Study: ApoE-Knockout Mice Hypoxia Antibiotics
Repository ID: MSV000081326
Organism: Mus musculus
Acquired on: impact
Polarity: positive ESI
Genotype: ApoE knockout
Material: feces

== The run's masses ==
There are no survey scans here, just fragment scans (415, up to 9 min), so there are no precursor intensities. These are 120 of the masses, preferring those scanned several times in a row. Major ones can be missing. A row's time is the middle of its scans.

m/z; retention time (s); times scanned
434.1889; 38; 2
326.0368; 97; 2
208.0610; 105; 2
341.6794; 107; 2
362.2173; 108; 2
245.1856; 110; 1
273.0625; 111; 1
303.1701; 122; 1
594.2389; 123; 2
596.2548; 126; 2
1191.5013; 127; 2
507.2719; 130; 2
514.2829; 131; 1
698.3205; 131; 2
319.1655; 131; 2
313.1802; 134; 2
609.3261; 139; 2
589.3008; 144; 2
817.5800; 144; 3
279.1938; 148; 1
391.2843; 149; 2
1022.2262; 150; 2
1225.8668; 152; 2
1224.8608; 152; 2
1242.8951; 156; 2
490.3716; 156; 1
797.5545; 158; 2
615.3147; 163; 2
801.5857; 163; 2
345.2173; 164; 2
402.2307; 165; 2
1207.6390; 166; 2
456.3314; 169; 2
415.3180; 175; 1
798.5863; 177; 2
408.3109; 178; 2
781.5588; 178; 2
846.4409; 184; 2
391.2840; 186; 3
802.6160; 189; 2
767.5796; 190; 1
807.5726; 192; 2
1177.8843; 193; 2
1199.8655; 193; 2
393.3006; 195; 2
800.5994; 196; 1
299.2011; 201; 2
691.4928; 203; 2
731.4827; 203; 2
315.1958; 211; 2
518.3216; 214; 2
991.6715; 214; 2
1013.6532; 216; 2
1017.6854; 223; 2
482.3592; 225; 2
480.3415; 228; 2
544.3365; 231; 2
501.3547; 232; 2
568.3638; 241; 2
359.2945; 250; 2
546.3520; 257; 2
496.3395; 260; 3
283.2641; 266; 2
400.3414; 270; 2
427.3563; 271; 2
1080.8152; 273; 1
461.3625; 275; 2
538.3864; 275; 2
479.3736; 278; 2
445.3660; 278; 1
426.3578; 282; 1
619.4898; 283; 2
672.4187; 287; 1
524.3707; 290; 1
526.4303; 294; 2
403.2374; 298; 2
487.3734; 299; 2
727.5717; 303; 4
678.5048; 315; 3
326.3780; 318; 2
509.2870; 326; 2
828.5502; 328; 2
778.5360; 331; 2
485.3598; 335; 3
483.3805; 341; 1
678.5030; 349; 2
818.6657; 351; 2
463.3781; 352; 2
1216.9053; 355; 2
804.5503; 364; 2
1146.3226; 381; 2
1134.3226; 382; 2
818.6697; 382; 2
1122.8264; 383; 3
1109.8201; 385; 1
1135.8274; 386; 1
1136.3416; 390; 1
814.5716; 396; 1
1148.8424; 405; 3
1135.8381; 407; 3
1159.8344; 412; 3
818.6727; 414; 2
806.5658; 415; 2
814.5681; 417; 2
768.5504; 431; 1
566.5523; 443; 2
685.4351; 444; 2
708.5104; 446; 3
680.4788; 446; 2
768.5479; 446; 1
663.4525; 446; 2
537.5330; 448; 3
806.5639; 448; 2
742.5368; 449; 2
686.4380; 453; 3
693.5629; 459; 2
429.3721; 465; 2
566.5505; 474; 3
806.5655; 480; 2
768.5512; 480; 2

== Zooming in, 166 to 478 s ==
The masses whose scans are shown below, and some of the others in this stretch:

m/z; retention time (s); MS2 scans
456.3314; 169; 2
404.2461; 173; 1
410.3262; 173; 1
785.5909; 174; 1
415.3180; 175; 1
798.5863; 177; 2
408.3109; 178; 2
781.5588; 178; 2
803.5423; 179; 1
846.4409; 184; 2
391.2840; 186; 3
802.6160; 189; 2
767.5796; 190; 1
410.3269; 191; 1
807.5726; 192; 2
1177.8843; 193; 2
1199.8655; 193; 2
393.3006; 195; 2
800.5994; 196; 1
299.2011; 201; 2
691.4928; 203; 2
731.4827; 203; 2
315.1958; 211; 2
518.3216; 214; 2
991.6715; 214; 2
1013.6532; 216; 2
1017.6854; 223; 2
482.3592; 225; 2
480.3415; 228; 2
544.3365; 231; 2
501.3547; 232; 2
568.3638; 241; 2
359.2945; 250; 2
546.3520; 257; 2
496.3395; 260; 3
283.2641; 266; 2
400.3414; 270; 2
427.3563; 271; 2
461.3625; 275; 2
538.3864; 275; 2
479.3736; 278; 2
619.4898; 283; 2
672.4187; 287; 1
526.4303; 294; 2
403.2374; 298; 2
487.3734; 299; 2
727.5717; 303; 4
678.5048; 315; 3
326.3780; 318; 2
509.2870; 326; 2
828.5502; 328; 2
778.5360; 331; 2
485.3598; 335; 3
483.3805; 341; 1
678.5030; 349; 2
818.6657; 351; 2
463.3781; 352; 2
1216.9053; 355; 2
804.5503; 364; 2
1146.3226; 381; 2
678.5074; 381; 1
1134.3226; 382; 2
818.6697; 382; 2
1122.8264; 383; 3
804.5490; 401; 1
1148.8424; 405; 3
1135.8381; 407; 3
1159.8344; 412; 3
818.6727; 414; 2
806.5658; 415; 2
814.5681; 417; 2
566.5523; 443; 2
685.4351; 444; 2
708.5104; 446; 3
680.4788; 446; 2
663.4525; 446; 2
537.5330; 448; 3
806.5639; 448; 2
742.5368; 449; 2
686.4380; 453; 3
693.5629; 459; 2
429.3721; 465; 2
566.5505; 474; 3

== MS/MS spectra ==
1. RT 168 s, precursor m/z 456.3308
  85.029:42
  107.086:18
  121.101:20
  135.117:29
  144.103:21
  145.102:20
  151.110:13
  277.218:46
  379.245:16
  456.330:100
CAR 18:2;O2, C25H45NO6, [M+H]+; acylcarnitine by its class-specific fragments. Only the carbons, unsaturation and extra oxygens of the chain are known.
Peaks: m/z 85.029 C4H5O2+; m/z 107.086 C8H11+; m/z 121.101 C9H13+; m/z 135.117 C10H15+; m/z 144.103 C7H14NO2+; m/z 145.102 C11H13+; m/z 277.218 C18H29O2+; m/z 456.330 precursor

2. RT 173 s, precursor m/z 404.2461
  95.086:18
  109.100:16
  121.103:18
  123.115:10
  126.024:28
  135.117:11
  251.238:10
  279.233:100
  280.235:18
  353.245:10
The ion is C20H38NO5S+. A better scan would help confirm this. Confidence 0.96.
Peaks: m/z 95.086 C7H11+; m/z 135.117 C10H15+; m/z 251.238 C17H31O+; m/z 279.233 C18H31O2+

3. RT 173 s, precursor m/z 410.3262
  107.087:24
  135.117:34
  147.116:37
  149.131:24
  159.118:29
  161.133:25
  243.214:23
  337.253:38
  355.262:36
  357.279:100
[M+NH4]+ of C24H40O4; probably Deoxycholic acid, CC(CCC(=O)O)C1CCC2C3CCC4CC(O)CCC4(C)C3CC(O)C12C or a near isomer. Confidence 0.86.
Peaks: m/z 135.117 C10H15+; m/z 147.116 C11H15+; m/z 159.118 C12H15+; m/z 161.133 C12H17+; m/z 357.279 C24H37O2+ (loss of 2 H2O + NH3)
Ranked candidates for C24H40O4 [M+NH4]+: Deoxycholic acid, CC(CCC(=O)O)C1CCC2C3CCC4CC(O)CCC4(C)C3CC(O)C12C 0.14; Hyodeoxycholic acid, CC(CCC(=O)O)C1CCC2C3CC(O)C4CC(O)CCC4(C)C3CCC12C 0.11; ChenoDeoxyCholic acid, CC(CCC(=O)O)C1CCC2C3C(O)CC4CC(O)CCC4(C)C3CCC12C 0.07; CC1CCC2(C)C(C1)CC(O)C1C3CCC(C(C)CCC(=O)O)C3C(O)CC12 0.06; CC(CCC(=O)O)C1CCC2C3CCC4CC(O)CCC4(C)C3C(O)CC12C 0.04; other 0.58

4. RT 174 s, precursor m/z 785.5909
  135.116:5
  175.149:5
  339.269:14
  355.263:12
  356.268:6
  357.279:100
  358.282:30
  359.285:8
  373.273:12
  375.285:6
Elutes with scan 3, and the two masses fit one molecule, C24H40O4, as [M+NH4]+ there and [2M+H]+ here. The ion is then C48H81O8+.
Peaks: m/z 135.116 C10H15+; m/z 175.149 C13H19+; m/z 339.269 C24H35O+; m/z 355.263 C24H35O2+; m/z 357.279 C24H37O2+; m/z 373.273 C24H37O3+

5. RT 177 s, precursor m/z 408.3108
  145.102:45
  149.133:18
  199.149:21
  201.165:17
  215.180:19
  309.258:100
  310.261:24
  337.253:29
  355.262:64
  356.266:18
Tentative: 12-Ketolithocholic acid (C24H38O4, [M+NH4]+), OC1CCC2(C)C(CCC3C2CC(=O)C2(C)C(C(C)CCC(=O)O)CCC32)C1, or a close isomer.
Peaks: m/z 145.102 C11H13+; m/z 149.133 C11H17+; m/z 199.149 C15H19+; m/z 201.165 C15H21+; m/z 215.180 C16H23+; m/z 309.258 C23H33+; m/z 337.253 C24H33O+; m/z 355.262 C24H35O2+ (loss of 2 H2O + NH3)

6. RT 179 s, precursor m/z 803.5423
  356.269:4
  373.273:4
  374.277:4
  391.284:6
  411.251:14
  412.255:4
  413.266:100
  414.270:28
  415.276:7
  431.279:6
Comes out with scan 5, and together they fit one molecule, C24H38O4, as [M+NH4]+ there and [2M+Na]+ here. The ion is then C48H76NaO8+.
Peaks: m/z 413.266 C24H38NaO4+

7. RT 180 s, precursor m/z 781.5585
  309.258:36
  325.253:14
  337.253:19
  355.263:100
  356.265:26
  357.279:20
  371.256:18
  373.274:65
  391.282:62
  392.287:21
Appears at about the same time as scan 5, and together they fit one molecule, C24H38O4, as [M+NH4]+ there and [2M+H]+ here. That would make the ion C48H77O8+.
Peaks: m/z 309.258 C23H33+; m/z 325.253 C23H33O+; m/z 337.253 C24H33O+; m/z 355.263 C24H35O2+; m/z 357.279 C24H37O2+; m/z 373.274 C24H37O3+

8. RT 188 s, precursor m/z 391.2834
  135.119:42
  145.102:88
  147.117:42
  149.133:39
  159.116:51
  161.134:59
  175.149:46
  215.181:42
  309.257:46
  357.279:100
Level 3: related to the [M+H-H2O]+ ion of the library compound, CC(CCC(=O)O)C1CCC2C3CCC4C(O)C(O)CCC4(C)C3CCC12C, with +O (+15.9949 Da). Ion formula C24H39O4+. Probably an extra oxygen (hydroxylated or oxidized form); the site is not known. The formula is firmer than the structure.
Peaks: m/z 145.102 C11H13+; m/z 147.117 C11H15+; m/z 149.133 C11H17+; m/z 159.116 C12H15+; m/z 161.134 C12H17+; m/z 175.149 C13H19+; m/z 215.181 C16H23+

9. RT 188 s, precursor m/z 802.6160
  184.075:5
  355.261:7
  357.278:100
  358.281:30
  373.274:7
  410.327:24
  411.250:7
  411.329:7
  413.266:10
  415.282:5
The ion is C48H84NO8+. Another ion of the same compound would help confirm this. Confidence 0.97.
Peaks: m/z 357.278 C24H37O2+; m/z 373.274 C24H37O3+; m/z 410.327 C24H44NO4+

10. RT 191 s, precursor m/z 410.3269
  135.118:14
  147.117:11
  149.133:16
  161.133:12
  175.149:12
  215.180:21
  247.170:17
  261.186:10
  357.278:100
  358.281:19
C24H40O4, [M+NH4]+: Deoxycholic acid or an isomer (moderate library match). CC(CCC(=O)O)C1CCC2C3CCC4CC(O)CCC4(C)C3CC(O)C12C The isomer ChenoDeoxyCholic acid (CC(CCC(=O)O)C1CCC2C3C(O)CC4CC(O)CCC4(C)C3CCC12C) fits about as well.
Peaks: m/z 135.118 C10H15+; m/z 147.117 C11H15+; m/z 149.133 C11H17+; m/z 161.133 C12H17+; m/z 175.149 C13H19+; m/z 215.180 C16H23+; m/z 357.278 C24H37O2+ (loss of 2 H2O + NH3)

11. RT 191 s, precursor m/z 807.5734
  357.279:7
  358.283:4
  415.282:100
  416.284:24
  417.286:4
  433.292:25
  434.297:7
Appears at about the same time as scan 10, and together they fit one molecule, C24H40O4, as [M+NH4]+ there and [2M+Na]+ here. The ion is then C48H80NaO8+.
Peaks: m/z 415.282 C24H40NaO4+

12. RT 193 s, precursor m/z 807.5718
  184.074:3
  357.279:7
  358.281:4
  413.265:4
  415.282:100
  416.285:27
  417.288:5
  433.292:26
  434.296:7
Comes out with scan 10, and the two masses fit one molecule, C24H40O4, as [M+NH4]+ there and [2M+Na]+ here. The ion is then C48H80NaO8+.
Peaks: m/z 413.265 C24H38NaO4+; m/z 415.282 C24H40NaO4+

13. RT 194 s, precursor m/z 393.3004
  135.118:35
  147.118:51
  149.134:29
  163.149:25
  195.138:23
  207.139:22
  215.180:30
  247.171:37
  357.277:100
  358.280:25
Appears at about the same time as scan 10, and the two masses fit one molecule, C24H40O4, as [M+NH4]+ there and [M+H]+ here. Tentatively Deoxycholic acid, CC(CCC(=O)O)C1CCC2C3CCC4CC(O)CCC4(C)C3CC(O)C12C or a related isomer (C24H40O4, [M+H]+). Confidence 0.68.
Peaks: m/z 135.118 C10H15+; m/z 147.118 C11H15+; m/z 149.134 C11H17+; m/z 163.149 C12H19+; m/z 195.138 C12H19O2+; m/z 207.139 C13H19O2+; m/z 215.180 C16H23+; m/z 247.171 C16H23O2+; m/z 357.277 C24H37O2+ (loss of 2 H2O)
Ranked candidates for C24H40O4 [M+H]+: Deoxycholic acid, CC(CCC(=O)O)C1CCC2C3CCC4CC(O)CCC4(C)C3CC(O)C12C 0.37; Hyodeoxycholic acid, CC(CCC(=O)O)C1CCC2C3CC(O)C4CC(O)CCC4(C)C3CCC12C 0.11; ChenoDeoxyCholic acid, CC(CCC(=O)O)C1CCC2C3C(O)CC4CC(O)CCC4(C)C3CCC12C 0.11; CC(CCC(=O)O)C1CCC2C3CCC4CC(O)CCC4(C)C3C(O)CC12C 0.04; other 0.37

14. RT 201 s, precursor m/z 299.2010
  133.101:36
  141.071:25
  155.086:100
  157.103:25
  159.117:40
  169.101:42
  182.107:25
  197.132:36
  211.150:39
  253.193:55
The ion is C20H27O2+. Confidence 1.00.
Peaks: m/z 133.101 C10H13+; m/z 141.071 C11H9+; m/z 155.086 C12H11+; m/z 159.117 C12H15+; m/z 169.101 C13H13+; m/z 197.132 C15H17+; m/z 211.150 C16H19+ (loss of C4H8O2)
Ranked candidates: CC(C)c1ccc2c(c1)C(O)CC1C(C)(C(=O)O)CCCC21C as [M+H-H2O]+ 0.40; CC(C)c1ccc2c(c1)CC1OC(=O)C3(C)CCCC2(C)C13 as [M+H]+ 0.07; CC(C)c1ccc2c(c1)CC=C1C(C)(C(=O)O)CCCC12C as [M+H]+ 0.03; other 0.50

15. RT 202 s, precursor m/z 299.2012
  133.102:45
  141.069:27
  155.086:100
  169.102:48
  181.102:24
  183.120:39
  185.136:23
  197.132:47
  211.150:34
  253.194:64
The ion is C20H27O2+. Confidence 1.00.
Peaks: m/z 133.102 C10H13+; m/z 141.069 C11H9+; m/z 155.086 C12H11+; m/z 169.102 C13H13+; m/z 181.102 C14H13+; m/z 197.132 C15H17+; m/z 253.194 C19H25+ (loss of CH2O2)

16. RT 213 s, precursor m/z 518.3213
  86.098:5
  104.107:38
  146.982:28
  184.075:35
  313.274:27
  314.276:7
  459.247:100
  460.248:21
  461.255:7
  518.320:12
Tentative: LPC 16:0 (C24H50NO7P, [M+Na]+).
Peaks: m/z 86.098 C5H12N+; m/z 104.107 C5H14NO+; m/z 146.982 C2H5NaO4P+; m/z 313.274 C19H37O3+; m/z 459.247 C21H41NaO7P+ (loss of C3H9N); m/z 518.320 precursor

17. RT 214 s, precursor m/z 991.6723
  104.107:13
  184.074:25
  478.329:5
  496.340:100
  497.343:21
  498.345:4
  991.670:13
Comes out with scan 16, and together they fit one molecule, C24H50NO7P, as [M+Na]+ there and [2M+H]+ here. That would make the ion C48H101N2O14P2+.
Peaks: m/z 104.107 C5H14NO+; m/z 184.074 C5H15NO4P+; m/z 478.329 C24H49NO6P+; m/z 496.340 C24H51NO7P+; m/z 991.670 precursor

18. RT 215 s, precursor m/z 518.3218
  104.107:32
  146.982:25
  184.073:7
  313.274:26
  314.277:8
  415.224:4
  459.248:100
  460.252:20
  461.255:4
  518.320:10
Tentative: LPC 16:0 (C24H50NO7P, [M+Na]+).
Peaks: m/z 104.107 C5H14NO+; m/z 146.982 C2H5NaO4P+; m/z 313.274 C19H37O3+; m/z 415.224 C19H37NaO6P+; m/z 459.248 C21H41NaO7P+ (loss of C3H9N); m/z 518.320 precursor

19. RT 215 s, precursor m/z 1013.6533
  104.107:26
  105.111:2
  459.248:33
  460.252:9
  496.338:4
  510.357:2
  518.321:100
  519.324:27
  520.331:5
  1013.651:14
Appears at about the same time as scan 16, and the two masses fit one molecule, C24H50NO7P, as [M+Na]+ there and [2M+Na]+ here. The ion is then C48H100N2NaO14P2+.
Peaks: m/z 104.107 C5H14NO+; m/z 1013.651 precursor

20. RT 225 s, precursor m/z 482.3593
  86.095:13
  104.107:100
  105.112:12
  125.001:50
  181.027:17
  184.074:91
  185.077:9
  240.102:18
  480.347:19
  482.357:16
Level 3: C24H52NO6P | [M+H]+ | LPC O-16:0 or isomer. Branching and the place of the chain on the backbone are not determined.
Peaks: m/z 104.107 C5H14NO+; m/z 125.001 C2H6O4P+; m/z 184.074 C5H15NO4P+; m/z 482.357 precursor

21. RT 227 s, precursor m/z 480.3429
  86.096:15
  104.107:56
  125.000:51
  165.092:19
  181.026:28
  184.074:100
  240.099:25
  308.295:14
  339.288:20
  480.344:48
C24H51NO6P+; most likely C24H50NO6P as [M+H]+. No structure assigned. Confidence 0.91.
Peaks: m/z 86.096 C5H12N+; m/z 104.107 C5H14NO+; m/z 125.000 C2H6O4P+; m/z 165.092 C10H13O2+; m/z 181.026 C5H10O5P+; m/z 184.074 C5H15NO4P+; m/z 240.099 C8H19NO5P+; m/z 308.295 C20H38NO+; m/z 480.344 precursor

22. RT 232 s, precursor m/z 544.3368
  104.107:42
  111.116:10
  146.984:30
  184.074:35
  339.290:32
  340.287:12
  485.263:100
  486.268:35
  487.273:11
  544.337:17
C26H52NNaO7P+; most likely C26H52NO7P as [M+Na]+. No structure assigned. Confidence 0.95. Class: Glycerophospholipids.
Peaks: m/z 104.107 C5H14NO+; m/z 146.984 C4H4O4P+; m/z 340.287 C20H38NO3+; m/z 485.263 C23H43NaO7P+ (loss of C3H9N); m/z 544.337 precursor

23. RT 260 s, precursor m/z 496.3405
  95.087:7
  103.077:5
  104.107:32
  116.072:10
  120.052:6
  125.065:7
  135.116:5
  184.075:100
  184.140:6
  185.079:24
LPC 16:0, C24H50NO7P, [M+H]+; lysophosphatidylcholine by its class-specific fragments.
Peaks: m/z 95.087 C7H11+; m/z 104.107 C5H14NO+; m/z 116.072 C5H10NO2+; m/z 135.116 C10H15+

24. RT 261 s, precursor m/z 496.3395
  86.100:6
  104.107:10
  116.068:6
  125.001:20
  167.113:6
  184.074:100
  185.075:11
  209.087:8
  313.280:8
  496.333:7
lysophosphatidylcholine; LPC 16:0; C24H50NO7P; [M+H]+.
Peaks: m/z 104.107 C5H14NO+; m/z 125.001 C2H6O4P+; m/z 184.074 C5H15NO4P+

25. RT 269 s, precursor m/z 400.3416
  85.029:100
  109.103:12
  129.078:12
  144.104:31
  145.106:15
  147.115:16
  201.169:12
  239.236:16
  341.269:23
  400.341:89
The ion is C23H46NO4+. Confidence 1.00.
Peaks: m/z 85.029 C4H5O2+; m/z 109.103 C8H13+; m/z 239.236 C16H31O+; m/z 341.269 C20H37O4+ (loss of C3H9N); m/z 400.341 precursor

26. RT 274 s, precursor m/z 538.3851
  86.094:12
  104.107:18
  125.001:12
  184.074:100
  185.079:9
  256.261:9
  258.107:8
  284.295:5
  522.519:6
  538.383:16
lysophosphatidylcholine; LPC 19:0; C27H56NO7P; [M+H]+.
Peaks: m/z 104.107 C5H14NO+; m/z 184.074 C5H15NO4P+; m/z 284.295 C18H38NO+; m/z 538.383 precursor

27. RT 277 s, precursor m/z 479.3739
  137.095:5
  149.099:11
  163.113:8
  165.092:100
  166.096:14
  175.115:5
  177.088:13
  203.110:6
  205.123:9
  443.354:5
C29H51O5+; most likely C29H50O5 as [M+H]+. No structure assigned. Confidence 0.93.
Peaks: m/z 163.113 C11H15O+; m/z 165.092 C10H13O2+; m/z 205.123 C13H17O2+; m/z 443.354 C29H47O3+ (loss of 2 H2O)
Ranked candidates for C29H50O5 [M+H]+: Cc1c(C)c2c(c(C)c1O)CCC(C)(CCCC(C)CCCC(C)(O)CCC(O)C(C)(C)O)O2 0.45; Cc1c(C)c2c(c(C)c1O)CCC(C)(CCCC(CO)CCCC(CO)CCCC(C)CO)O2 0.09; CCC(O)C(O)CCC(C)(O)CCCC(C)CCCC1(C)CCc2c(C)c(O)c(C)c(C)c2O1 0.07; other 0.39

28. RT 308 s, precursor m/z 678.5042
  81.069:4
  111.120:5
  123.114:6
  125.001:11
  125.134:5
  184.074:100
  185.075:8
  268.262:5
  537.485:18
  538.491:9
The ion is C36H73NO8P+. Confidence 0.99.
Peaks: m/z 125.134 C9H17+; m/z 184.074 C5H15NO4P+; m/z 537.485 C34H65O4+

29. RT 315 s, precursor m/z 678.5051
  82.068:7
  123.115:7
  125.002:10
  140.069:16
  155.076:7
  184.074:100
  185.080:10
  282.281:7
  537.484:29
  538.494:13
The ion is C36H73NO8P+. Confidence 0.98.
Peaks: m/z 184.074 C5H15NO4P+; m/z 282.281 C18H36NO+

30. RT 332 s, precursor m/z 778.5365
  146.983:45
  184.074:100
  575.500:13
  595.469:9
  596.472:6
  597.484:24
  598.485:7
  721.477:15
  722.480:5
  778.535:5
Lipid PC 36:6 (C44H76NO8P, [M+H]+); chains and positions are not fixed. Confidence 0.96.
Peaks: m/z 184.074 C5H15NO4P+; m/z 596.472 C38H62NO4+; m/z 778.535 precursor

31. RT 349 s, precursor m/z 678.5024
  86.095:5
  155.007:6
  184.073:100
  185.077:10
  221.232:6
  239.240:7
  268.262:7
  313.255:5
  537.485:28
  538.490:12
The ion is C36H73NO8P+. Confidence 0.99.
Peaks: m/z 184.073 C5H15NO4P+; m/z 313.255 C22H33O+; m/z 537.485 C34H65O4+

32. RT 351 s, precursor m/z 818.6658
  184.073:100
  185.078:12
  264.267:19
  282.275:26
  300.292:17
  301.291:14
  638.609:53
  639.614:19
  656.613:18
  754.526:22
[M+H]+ of PC 38:0, C46H92NO8P (rule-based lipid annotation).
Peaks: m/z 184.073 C5H15NO4P+; m/z 264.267 C18H34N+; m/z 300.292 C18H38NO2+; m/z 301.291 C22H37+; m/z 638.609 C40H80NO4+; m/z 656.613 C40H83NO3P+

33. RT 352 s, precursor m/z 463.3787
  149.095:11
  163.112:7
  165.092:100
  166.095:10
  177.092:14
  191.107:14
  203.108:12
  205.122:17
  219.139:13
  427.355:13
C29H51O4+; most likely C29H50O4 as [M+H]+. No structure assigned. Confidence 0.95.
Peaks: m/z 149.095 C10H13O+; m/z 163.112 C11H15O+; m/z 165.092 C10H13O2+; m/z 177.092 C11H13O2+; m/z 191.107 C12H15O2+; m/z 203.108 C13H15O2+; m/z 205.122 C13H17O2+; m/z 219.139 C14H19O2+
Ranked candidates for C29H50O4 [M+H]+: Cc1c(C)c2c(c(C)c1O)CCC(C)(CCCC(C)CCCC(C)(O)CCCC(C)(C)O)O2 0.22; Cc1c(C)c2c(c(C)c1O)CCC(C)(CCCC(C)CC(O)CC(C)CCCC(C)(C)O)O2 0.05; CC1=C(C)C(=O)C(CCC(C)(O)CCCC(C)CCCC(C)CCCC(C)CO)=C(C)C1=O 0.04; other 0.69

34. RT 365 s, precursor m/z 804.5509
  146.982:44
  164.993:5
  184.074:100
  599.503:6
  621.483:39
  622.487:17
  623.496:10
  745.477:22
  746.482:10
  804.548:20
The ion is C44H80NNaO8P+. Confidence 0.98.
Peaks: m/z 146.982 C2H5NaO4P+; m/z 164.993 C2H7NaO5P+; m/z 745.477 C41H71NaO8P+ (loss of C3H9N); m/z 804.548 precursor

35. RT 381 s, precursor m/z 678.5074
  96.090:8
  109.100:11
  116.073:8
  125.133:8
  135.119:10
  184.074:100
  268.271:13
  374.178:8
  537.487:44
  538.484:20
The ion is C36H73NO8P+. Confidence 0.94.
Peaks: m/z 125.133 C9H17+; m/z 184.074 C5H15NO4P+; m/z 537.487 C34H65O4+; m/z 538.484 C33H64NO4+

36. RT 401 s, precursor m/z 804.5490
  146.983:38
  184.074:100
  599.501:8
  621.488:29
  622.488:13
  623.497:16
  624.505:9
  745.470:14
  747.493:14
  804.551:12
Lipid PC 38:7 (C46H78NO8P, [M+H]+); chains and positions are not fixed. Confidence 0.90.
Peaks: m/z 184.074 C5H15NO4P+; m/z 747.493 C43H72O8P+ (loss of C3H7N); m/z 804.551 precursor

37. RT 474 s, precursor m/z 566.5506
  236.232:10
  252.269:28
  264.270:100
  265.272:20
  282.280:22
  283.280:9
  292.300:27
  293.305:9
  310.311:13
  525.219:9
Level 3: Cer 18:1;O2/18:0 | C36H71NO3 | [M+H]+.
Peaks: m/z 252.269 C17H34N+; m/z 264.270 C18H34N+; m/z 282.280 C18H36NO+; m/z 292.300 C20H38N+; m/z 310.311 C20H40NO+

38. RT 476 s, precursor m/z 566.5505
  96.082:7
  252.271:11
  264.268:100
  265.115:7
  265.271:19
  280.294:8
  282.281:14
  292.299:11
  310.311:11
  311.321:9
Fragments are those of a ceramide. Mass fits Cer 18:1;O2/18:0, C36H71NO3, as [M+H]+.
Peaks: m/z 96.082 C6H10N+; m/z 252.271 C17H34N+; m/z 264.268 C18H34N+; m/z 282.281 C18H36NO+; m/z 292.299 C20H38N+; m/z 310.311 C20H40NO+

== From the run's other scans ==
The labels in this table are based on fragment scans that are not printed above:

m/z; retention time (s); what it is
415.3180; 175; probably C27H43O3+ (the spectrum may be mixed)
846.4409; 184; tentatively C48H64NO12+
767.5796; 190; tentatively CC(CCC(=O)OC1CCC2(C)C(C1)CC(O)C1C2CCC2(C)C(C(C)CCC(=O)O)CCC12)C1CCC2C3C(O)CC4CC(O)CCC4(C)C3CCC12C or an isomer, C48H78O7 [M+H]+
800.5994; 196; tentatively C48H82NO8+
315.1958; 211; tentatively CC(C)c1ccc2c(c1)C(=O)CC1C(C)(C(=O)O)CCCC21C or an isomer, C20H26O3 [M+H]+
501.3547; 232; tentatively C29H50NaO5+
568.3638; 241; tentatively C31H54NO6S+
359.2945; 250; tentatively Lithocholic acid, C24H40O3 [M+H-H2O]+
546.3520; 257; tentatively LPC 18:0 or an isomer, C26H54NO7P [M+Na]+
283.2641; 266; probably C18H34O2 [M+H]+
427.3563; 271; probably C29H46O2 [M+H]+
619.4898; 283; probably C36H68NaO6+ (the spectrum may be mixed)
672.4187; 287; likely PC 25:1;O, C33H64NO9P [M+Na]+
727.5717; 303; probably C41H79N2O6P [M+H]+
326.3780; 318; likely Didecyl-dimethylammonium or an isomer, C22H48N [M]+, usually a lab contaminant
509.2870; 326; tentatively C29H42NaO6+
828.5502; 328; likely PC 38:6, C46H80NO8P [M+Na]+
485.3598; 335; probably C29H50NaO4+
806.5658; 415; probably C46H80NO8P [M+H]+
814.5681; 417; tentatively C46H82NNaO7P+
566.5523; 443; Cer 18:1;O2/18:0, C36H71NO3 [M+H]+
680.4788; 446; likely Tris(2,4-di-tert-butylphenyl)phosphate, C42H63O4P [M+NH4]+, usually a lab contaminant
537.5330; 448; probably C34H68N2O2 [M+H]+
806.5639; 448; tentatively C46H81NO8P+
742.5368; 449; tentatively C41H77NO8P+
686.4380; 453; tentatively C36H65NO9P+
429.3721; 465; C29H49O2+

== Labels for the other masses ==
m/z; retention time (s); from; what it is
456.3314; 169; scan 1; CAR 18:2;O2, C25H45NO6 [M+H]+
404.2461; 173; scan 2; probably C20H38NO5S+
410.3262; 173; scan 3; likely Deoxycholic acid or an isomer, C24H40O4 [M+NH4]+
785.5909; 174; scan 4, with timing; probably [2M+H]+ of the molecule that gives 410.3262 (likely Deoxycholic acid or an isomer)
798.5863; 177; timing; probably [2M+NH4]+ of the molecule that gives 408.3109 (tentatively 12-Ketolithocholic acid or an isomer)
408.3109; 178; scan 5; tentatively 12-Ketolithocholic acid or an isomer, C24H38O4 [M+NH4]+
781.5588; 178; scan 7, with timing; probably [2M+H]+ of the molecule that gives 408.3109 (tentatively 12-Ketolithocholic acid or an isomer)
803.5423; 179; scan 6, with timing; probably [2M+Na]+ of the molecule that gives 408.3109 (tentatively 12-Ketolithocholic acid or an isomer)
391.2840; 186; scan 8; C24H39O4+
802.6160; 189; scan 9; probably C48H84NO8+
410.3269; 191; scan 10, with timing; probably [M+NH4]+ of the molecule that gives 393.3006 (tentatively Deoxycholic acid or an isomer)
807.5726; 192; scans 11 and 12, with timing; probably [2M+Na]+ of the molecule that gives 393.3006 (tentatively Deoxycholic acid or an isomer)
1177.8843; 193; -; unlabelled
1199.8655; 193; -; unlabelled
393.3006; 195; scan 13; tentatively Deoxycholic acid or an isomer, C24H40O4 [M+H]+
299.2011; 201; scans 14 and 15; C20H27O2+
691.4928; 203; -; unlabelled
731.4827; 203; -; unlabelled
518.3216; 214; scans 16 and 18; tentatively LPC 16:0 or an isomer, C24H50NO7P [M+Na]+
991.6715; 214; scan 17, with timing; probably [2M+H]+ of the molecule that gives 518.3216 (tentatively LPC 16:0 or an isomer)
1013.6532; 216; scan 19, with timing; probably [2M+Na]+ of the molecule that gives 518.3216 (tentatively LPC 16:0 or an isomer)
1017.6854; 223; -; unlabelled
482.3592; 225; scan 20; tentatively LPC O-16:0 or an isomer, C24H52NO6P [M+H]+
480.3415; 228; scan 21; probably C24H50NO6P [M+H]+
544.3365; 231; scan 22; probably C26H52NO7P [M+Na]+
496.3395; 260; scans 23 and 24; LPC 16:0, C24H50NO7P [M+H]+
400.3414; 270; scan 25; C23H46NO4+
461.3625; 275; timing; probably [M+H-H2O]+ of the molecule that gives 479.3736 (C29H50O5)
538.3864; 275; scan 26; LPC 19:0, C27H56NO7P [M+H]+
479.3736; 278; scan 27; probably C29H50O5 [M+H]+
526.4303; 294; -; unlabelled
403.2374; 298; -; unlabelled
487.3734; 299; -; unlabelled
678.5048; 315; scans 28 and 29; C36H73NO8P+
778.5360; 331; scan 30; PC 36:6, C44H76NO8P [M+H]+
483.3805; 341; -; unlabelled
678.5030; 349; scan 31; C36H73NO8P+
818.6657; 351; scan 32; PC 38:0, C46H92NO8P [M+H]+
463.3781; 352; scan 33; probably C29H50O4 [M+H]+
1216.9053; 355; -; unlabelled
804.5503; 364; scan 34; C44H80NNaO8P+
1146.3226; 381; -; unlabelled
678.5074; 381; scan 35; C36H73NO8P+
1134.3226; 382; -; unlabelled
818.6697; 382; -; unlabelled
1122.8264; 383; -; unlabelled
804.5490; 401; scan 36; PC 38:7, C46H78NO8P [M+H]+
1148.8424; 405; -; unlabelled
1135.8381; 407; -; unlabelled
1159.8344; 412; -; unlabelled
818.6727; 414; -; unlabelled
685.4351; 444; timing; probably [M+Na]+ of the molecule that gives 680.4788 (likely Tris(2,4-di-tert-butylphenyl)phosphate), usually a lab contaminant
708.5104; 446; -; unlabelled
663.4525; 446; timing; probably [M+H]+ of the molecule that gives 680.4788 (likely Tris(2,4-di-tert-butylphenyl)phosphate), usually a lab contaminant
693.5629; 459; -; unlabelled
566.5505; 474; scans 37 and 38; Cer 18:1;O2/18:0, C36H71NO3 [M+H]+

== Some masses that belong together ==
- At 173 s, 2 masses probably come from one molecule, likely Deoxycholic acid or an isomer (C24H40O4): 410.3262 [M+NH4]+ and 785.5909 [2M+H]+.
- At 178 s, 4 masses probably come from one molecule, tentatively 12-Ketolithocholic acid or an isomer (C24H38O4): 408.3109 [M+NH4]+, 781.5588 [2M+H]+, 803.5423 [2M+Na]+ and 798.5863 [2M+NH4]+.
- At 195 s, 3 masses probably come from one molecule, tentatively Deoxycholic acid or an isomer (C24H40O4): 393.3006 [M+H]+, 410.3269 [M+NH4]+ and 807.5726 [2M+Na]+.
- At 214 s, 3 masses probably come from one molecule, tentatively LPC 16:0 or an isomer (C24H50NO7P): 518.3216 [M+Na]+, 991.6715 [2M+H]+ and 1013.6532 [2M+Na]+.
- At 278 s, 2 masses probably come from one molecule, C29H50O5: 479.3736 [M+H]+ and 461.3625 [M+H-H2O]+.
- At 446 s, 3 masses probably come from one molecule, likely Tris(2,4-di-tert-butylphenyl)phosphate (C42H63O4P), usually a lab contaminant: 680.4788 [M+NH4]+, 663.4525 [M+H]+ and 685.4351 [M+Na]+.